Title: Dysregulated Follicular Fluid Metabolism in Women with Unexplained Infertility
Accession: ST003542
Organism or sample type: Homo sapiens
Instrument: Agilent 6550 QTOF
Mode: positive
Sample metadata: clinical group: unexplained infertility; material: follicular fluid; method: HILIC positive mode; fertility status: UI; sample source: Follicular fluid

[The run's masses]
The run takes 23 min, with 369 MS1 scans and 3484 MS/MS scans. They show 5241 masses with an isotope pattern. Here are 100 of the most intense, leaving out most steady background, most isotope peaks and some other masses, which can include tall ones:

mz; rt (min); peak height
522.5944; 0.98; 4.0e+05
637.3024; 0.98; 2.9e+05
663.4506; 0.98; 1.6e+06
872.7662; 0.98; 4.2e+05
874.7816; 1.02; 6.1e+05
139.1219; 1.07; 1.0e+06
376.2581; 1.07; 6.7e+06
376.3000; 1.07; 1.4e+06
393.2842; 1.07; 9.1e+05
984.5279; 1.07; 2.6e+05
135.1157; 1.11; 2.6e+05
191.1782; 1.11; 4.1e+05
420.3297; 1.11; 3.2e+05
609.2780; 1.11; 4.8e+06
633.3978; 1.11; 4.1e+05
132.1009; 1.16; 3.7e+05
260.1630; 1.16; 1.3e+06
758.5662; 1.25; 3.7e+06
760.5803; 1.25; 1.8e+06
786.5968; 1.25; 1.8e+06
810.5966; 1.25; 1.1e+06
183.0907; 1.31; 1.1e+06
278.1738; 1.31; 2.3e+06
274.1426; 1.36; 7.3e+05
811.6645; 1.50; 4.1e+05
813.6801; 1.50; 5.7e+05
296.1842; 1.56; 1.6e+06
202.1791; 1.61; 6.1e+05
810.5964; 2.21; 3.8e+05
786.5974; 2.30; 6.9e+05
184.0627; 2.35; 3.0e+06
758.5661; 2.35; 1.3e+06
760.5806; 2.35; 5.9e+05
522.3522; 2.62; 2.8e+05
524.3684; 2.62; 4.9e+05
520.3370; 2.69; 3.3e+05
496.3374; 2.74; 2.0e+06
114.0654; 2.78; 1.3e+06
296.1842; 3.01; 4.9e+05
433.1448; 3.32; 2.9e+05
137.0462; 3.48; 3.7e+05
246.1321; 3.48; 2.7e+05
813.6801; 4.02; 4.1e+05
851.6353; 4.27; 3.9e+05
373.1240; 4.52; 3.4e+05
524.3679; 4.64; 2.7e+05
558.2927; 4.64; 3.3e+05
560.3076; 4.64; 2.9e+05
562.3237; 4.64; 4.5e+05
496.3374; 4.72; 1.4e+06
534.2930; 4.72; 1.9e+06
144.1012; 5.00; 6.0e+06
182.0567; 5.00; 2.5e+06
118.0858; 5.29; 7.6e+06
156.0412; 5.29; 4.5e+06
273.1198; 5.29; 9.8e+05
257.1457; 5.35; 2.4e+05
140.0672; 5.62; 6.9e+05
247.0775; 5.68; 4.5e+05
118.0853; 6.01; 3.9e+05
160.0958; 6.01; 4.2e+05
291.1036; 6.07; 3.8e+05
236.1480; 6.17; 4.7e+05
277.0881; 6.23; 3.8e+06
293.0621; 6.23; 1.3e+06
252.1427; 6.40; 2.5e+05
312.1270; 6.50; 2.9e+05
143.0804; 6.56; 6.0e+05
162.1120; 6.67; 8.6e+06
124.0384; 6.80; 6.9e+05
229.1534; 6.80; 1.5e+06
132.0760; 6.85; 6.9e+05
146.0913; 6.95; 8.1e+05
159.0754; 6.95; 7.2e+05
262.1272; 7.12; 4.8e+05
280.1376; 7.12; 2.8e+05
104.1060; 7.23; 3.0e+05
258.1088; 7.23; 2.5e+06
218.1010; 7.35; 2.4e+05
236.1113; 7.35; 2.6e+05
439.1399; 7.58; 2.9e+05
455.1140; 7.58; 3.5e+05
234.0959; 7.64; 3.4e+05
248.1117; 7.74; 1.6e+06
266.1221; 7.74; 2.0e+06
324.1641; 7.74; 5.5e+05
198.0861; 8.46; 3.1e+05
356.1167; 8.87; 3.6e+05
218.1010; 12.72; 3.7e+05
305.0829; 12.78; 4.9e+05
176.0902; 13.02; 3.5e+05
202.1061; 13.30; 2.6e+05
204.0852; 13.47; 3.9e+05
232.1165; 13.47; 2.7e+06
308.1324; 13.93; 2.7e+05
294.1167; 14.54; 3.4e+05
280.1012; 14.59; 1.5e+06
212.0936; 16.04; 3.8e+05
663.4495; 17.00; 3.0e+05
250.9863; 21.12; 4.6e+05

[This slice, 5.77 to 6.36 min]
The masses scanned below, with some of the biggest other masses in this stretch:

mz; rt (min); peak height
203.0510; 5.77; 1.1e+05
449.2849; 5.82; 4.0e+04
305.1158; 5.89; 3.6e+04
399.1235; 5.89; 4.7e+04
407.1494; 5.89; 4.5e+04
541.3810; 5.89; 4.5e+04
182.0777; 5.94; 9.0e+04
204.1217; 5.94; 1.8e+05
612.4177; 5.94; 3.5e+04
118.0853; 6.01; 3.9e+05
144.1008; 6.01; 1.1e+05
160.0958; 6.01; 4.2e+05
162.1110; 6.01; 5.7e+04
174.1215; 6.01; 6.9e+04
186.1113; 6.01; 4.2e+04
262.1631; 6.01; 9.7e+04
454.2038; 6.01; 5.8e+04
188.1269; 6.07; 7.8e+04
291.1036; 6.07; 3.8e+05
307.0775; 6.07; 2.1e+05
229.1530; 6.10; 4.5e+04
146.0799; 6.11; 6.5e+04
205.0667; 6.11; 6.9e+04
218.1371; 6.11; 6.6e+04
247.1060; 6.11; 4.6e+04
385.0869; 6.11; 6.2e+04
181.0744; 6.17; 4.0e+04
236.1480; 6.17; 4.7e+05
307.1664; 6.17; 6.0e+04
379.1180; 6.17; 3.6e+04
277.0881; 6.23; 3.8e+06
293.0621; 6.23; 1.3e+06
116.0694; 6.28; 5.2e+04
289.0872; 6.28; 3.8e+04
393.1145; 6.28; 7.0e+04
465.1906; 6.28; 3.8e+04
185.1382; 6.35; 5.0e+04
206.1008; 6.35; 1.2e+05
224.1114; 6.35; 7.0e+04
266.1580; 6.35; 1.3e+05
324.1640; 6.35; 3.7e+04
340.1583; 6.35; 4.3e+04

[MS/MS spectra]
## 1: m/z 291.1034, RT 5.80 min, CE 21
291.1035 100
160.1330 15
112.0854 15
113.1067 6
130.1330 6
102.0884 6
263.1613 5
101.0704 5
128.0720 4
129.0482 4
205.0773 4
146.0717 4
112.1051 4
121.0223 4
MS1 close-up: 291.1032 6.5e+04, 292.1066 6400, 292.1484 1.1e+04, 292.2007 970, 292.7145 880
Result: Fragments with one fitting formula: 112.0854 C5H10N3+.

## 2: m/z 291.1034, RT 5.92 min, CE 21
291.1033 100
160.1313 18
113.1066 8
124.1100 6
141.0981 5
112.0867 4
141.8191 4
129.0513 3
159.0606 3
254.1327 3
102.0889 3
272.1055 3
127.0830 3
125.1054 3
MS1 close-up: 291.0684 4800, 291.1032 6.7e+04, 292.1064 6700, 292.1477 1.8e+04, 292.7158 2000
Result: Mass differences fit C5H8O4 to 159.0606, C6H10O5 to 129.0513.

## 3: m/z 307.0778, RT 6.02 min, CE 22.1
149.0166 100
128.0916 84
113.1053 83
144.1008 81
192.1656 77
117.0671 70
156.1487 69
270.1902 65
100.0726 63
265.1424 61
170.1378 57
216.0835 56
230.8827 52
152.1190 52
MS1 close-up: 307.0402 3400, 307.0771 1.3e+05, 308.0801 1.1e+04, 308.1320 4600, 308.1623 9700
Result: Fragments with one fitting formula: 144.1008 C7H14NO2+.

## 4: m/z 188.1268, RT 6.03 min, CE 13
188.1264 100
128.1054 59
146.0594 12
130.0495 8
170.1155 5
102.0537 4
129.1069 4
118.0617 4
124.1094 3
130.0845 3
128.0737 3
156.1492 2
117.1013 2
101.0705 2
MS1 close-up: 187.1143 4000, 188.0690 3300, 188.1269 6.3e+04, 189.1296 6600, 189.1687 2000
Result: C9H18NO3+; most likely C9H17NO3 as [M+H]+. No structure assigned.
Fragment ions: 102.0537 C4H8NO2+ (loss of C5H10O); 128.1054 C7H14NO+ (loss of C2H4O2); 130.0495 C5H8NO3+ (loss of C4H10); 130.0845 C6H12NO2+ (loss of C3H6O); 170.1155 C9H16NO2+ (loss of H2O); 188.1264 C9H18NO3+ precursor

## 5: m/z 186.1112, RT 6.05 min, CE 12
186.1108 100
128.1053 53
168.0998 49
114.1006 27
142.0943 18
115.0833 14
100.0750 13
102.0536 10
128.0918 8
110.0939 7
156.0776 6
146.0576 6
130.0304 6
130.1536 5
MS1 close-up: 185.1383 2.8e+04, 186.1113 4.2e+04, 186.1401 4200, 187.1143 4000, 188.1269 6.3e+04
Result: Ion formula C9H16NO3+; adduct and structure open.
Fragment ions: 100.0750 C5H10NO+ (loss of C4H6O2); 102.0536 C4H8NO2+ (loss of C5H8O); 128.1053 C7H14NO+ (loss of C2H2O2); 168.0998 C9H14NO2+ (loss of H2O); 186.1108 C9H16NO3+ precursor

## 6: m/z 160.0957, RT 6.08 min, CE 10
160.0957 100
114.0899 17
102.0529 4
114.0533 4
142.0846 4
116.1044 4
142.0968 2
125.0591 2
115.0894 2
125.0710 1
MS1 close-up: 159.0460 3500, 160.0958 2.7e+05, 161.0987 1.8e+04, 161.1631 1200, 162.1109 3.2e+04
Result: C7H14NO3+; most likely C7H13NO3 as [M+H]+. No structure assigned.
Fragment ions: 114.0533 C5H8NO2+ (loss of C2H6O); 114.0899 C6H12NO+ (loss of CH2O2); 125.0591 C7H9O2+ (loss of H2O + NH3); 142.0846 C7H12NO2+ (loss of H2O); 160.0957 C7H14NO3+ precursor
Possible structures for C7H13NO3 [M+H]+ (probability): 3-hydroxy-2-(prop-2-enylamino)butanoic acid, C=CCNC(C(=O)O)C(C)O: 31%; 2-(cyclopropylamino)-3-hydroxybutanoic acid, CC(O)C(NC1CC1)C(=O)O: 3%; not listed: 66%

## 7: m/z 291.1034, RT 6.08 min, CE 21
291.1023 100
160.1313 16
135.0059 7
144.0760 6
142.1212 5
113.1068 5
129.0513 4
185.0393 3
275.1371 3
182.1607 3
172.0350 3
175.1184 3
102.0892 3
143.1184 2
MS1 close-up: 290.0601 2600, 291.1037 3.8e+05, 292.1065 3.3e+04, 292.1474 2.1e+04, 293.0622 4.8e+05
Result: Mass differences fit C6H10O5 to 129.0513.

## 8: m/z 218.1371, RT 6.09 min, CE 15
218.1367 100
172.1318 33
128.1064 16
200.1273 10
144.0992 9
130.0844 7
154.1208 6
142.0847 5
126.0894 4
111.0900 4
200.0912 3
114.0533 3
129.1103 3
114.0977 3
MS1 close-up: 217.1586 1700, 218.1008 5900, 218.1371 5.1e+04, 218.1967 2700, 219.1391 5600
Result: Ion formula C10H20NO4+; adduct and structure open.
Fragment ions: 114.0533 C5H8NO2+; 126.0894 C7H12NO+ (loss of C3H8O3); 128.1064 C7H14NO+ (loss of C3H6O3); 130.0844 C6H12NO2+ (loss of C4H8O2); 142.0847 C7H12NO2+ (loss of C3H8O2); 154.1208 C9H16NO+ (loss of CH2O2 + H2O); 172.1318 C9H18NO2+ (loss of CH2O2); 218.1367 C10H20NO4+ precursor

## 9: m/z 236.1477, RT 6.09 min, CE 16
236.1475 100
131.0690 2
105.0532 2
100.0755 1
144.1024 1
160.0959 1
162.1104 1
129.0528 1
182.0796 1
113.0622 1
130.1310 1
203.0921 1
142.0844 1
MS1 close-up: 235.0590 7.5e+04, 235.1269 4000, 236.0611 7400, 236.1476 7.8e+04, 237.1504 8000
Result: Ion formula C10H22NO5+; adduct and structure open. Another ion of the same compound would help confirm this.
Fragment ions: 100.0755 C5H10NO+; 105.0532 C4H9O3+; 129.0528 C6H9O3+; 131.0690 C6H11O3+; 142.0844 C7H12NO2+; 160.0959 C7H14NO3+ (loss of C3H8O2); 162.1104 C7H16NO3+ (loss of C3H6O2); 236.1475 C10H22NO5+ precursor

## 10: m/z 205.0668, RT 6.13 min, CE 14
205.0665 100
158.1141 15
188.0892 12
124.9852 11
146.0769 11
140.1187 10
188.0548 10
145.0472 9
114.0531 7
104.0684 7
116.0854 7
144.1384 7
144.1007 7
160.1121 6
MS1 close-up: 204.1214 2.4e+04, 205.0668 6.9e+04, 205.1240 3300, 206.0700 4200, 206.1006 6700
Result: Not annotated.

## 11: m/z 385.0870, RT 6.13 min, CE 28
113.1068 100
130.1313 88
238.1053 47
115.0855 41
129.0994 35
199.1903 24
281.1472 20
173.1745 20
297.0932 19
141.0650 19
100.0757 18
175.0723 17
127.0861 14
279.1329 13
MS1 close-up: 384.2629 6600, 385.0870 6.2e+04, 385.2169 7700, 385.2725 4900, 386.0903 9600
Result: Fragments with one fitting formula: 173.1745 C8H21N4+, 115.0855 C5H11N2O+.

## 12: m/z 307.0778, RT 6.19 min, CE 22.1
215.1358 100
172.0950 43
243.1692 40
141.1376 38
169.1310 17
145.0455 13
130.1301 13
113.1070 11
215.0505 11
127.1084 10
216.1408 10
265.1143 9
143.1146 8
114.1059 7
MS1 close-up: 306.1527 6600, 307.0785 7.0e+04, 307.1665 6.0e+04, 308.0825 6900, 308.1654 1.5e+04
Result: Fragments with one fitting formula: 172.0950 C8H14NO3+.

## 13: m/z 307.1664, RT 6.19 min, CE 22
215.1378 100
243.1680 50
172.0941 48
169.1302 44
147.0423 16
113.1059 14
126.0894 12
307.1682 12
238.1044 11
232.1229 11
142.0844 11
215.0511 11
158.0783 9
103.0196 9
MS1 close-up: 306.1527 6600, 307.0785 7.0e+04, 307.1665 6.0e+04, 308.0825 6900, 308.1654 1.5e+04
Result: Fragments with one fitting formula: 142.0844 C7H12NO2+, 113.1059 C6H13N2+. The spectrum may be mixed.

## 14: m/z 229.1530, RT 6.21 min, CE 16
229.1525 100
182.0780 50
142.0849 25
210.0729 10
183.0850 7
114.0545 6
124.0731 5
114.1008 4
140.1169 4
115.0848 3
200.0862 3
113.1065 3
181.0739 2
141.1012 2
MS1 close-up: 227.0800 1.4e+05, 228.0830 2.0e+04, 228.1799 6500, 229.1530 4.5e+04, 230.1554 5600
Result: Tentative composition C11H21N2O3+. This spectrum alone may not be enough to confirm it.

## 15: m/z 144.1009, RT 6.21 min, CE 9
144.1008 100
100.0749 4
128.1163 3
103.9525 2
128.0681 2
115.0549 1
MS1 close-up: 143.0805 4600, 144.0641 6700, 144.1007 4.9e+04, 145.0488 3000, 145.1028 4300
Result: Ion formula C7H14NO2+; adduct and structure open.

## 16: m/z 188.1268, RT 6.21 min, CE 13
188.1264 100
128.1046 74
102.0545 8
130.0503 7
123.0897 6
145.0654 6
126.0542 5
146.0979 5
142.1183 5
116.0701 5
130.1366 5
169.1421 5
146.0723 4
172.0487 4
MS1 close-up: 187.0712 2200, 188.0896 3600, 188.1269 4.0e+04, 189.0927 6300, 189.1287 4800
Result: Ion formula C9H18NO3+; adduct and structure open. A better scan would help confirm this.

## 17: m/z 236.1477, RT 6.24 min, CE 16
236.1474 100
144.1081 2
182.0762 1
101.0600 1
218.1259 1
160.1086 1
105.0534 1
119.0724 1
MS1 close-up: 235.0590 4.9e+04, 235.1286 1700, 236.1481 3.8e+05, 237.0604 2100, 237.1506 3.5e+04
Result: Ion formula C10H22NO5+; adduct and structure open. Another ion of the same compound would help confirm this.

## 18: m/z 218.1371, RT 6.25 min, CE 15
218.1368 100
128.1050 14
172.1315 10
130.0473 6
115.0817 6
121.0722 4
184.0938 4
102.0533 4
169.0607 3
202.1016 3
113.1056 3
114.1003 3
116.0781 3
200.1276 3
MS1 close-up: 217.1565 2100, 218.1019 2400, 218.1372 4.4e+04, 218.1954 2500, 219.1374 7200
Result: Ion formula C10H20NO4+; adduct and structure open.

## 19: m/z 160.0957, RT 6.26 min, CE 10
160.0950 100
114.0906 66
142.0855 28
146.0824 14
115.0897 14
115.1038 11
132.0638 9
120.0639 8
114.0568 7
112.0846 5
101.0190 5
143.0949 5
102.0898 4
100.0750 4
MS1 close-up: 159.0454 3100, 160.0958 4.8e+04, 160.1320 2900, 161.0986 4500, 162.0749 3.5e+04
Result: C7H14NO3+; most likely C7H13NO3 as [M+H]+. No structure assigned.
Fragment ions: 100.0750 C5H10NO+ (loss of C2H4O2); 102.0898 C5H12NO+ (loss of C2H2O2); 114.0906 C6H12NO+ (loss of CH2O2); 120.0639 C4H10NO3+ (loss of C3H4); 132.0638 C5H10NO3+ (loss of C2H4); 142.0855 C7H12NO2+ (loss of H2O); 160.0950 C7H14NO3+ precursor

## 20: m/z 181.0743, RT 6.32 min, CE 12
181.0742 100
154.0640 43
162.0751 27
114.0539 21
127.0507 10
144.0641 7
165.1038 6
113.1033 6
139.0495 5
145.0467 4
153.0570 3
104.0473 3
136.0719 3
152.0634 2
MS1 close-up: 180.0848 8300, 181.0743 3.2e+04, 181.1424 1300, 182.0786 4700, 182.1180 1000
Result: Mass differences fit HCN to 154.0640. Fragments with one fitting formula: 154.0640 C11H8N+.

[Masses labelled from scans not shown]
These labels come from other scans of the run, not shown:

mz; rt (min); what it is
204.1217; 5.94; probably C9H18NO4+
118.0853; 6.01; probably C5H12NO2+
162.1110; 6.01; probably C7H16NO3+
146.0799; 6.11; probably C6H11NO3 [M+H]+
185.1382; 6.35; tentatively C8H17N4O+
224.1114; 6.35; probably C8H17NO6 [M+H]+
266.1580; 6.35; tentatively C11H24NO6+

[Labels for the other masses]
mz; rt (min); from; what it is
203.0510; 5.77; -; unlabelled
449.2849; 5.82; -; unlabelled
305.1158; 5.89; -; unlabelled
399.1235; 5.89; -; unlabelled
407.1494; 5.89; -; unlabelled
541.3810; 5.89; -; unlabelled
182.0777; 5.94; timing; probably [M+Na]+ of the molecule that gives 160.0958 (C7H13NO3)
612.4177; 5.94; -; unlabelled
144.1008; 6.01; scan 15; probably C7H14NO2+
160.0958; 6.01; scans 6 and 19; probably C7H13NO3 [M+H]+
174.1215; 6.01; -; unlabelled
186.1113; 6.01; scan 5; C9H16NO3+
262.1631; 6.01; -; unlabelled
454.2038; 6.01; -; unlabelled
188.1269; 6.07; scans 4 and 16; probably C9H17NO3 [M+H]+
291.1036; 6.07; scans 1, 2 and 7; unlabelled
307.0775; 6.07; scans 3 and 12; unlabelled
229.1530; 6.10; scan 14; tentatively C11H21N2O3+
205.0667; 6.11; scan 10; unlabelled
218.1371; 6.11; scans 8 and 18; C10H20NO4+
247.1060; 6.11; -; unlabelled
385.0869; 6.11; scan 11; unlabelled
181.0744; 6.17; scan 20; unlabelled
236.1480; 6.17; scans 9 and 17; probably C10H22NO5+
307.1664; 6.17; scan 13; unlabelled
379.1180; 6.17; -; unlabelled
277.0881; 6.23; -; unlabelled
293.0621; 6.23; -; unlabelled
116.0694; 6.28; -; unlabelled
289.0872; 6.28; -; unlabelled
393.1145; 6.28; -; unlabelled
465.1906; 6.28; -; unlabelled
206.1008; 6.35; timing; probably [M+H-H2O]+ of the molecule that gives 224.1114 (C8H17NO6)
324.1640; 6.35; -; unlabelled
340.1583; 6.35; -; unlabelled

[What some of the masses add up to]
- At 6.01 min, 2 masses probably come from one molecule, C7H13NO3: 160.0958 [M+H]+ and 182.0777 [M+Na]+.
- At 6.35 min, 2 masses probably come from one molecule, C8H17NO6: 224.1114 [M+H]+ and 206.1008 [M+H-H2O]+.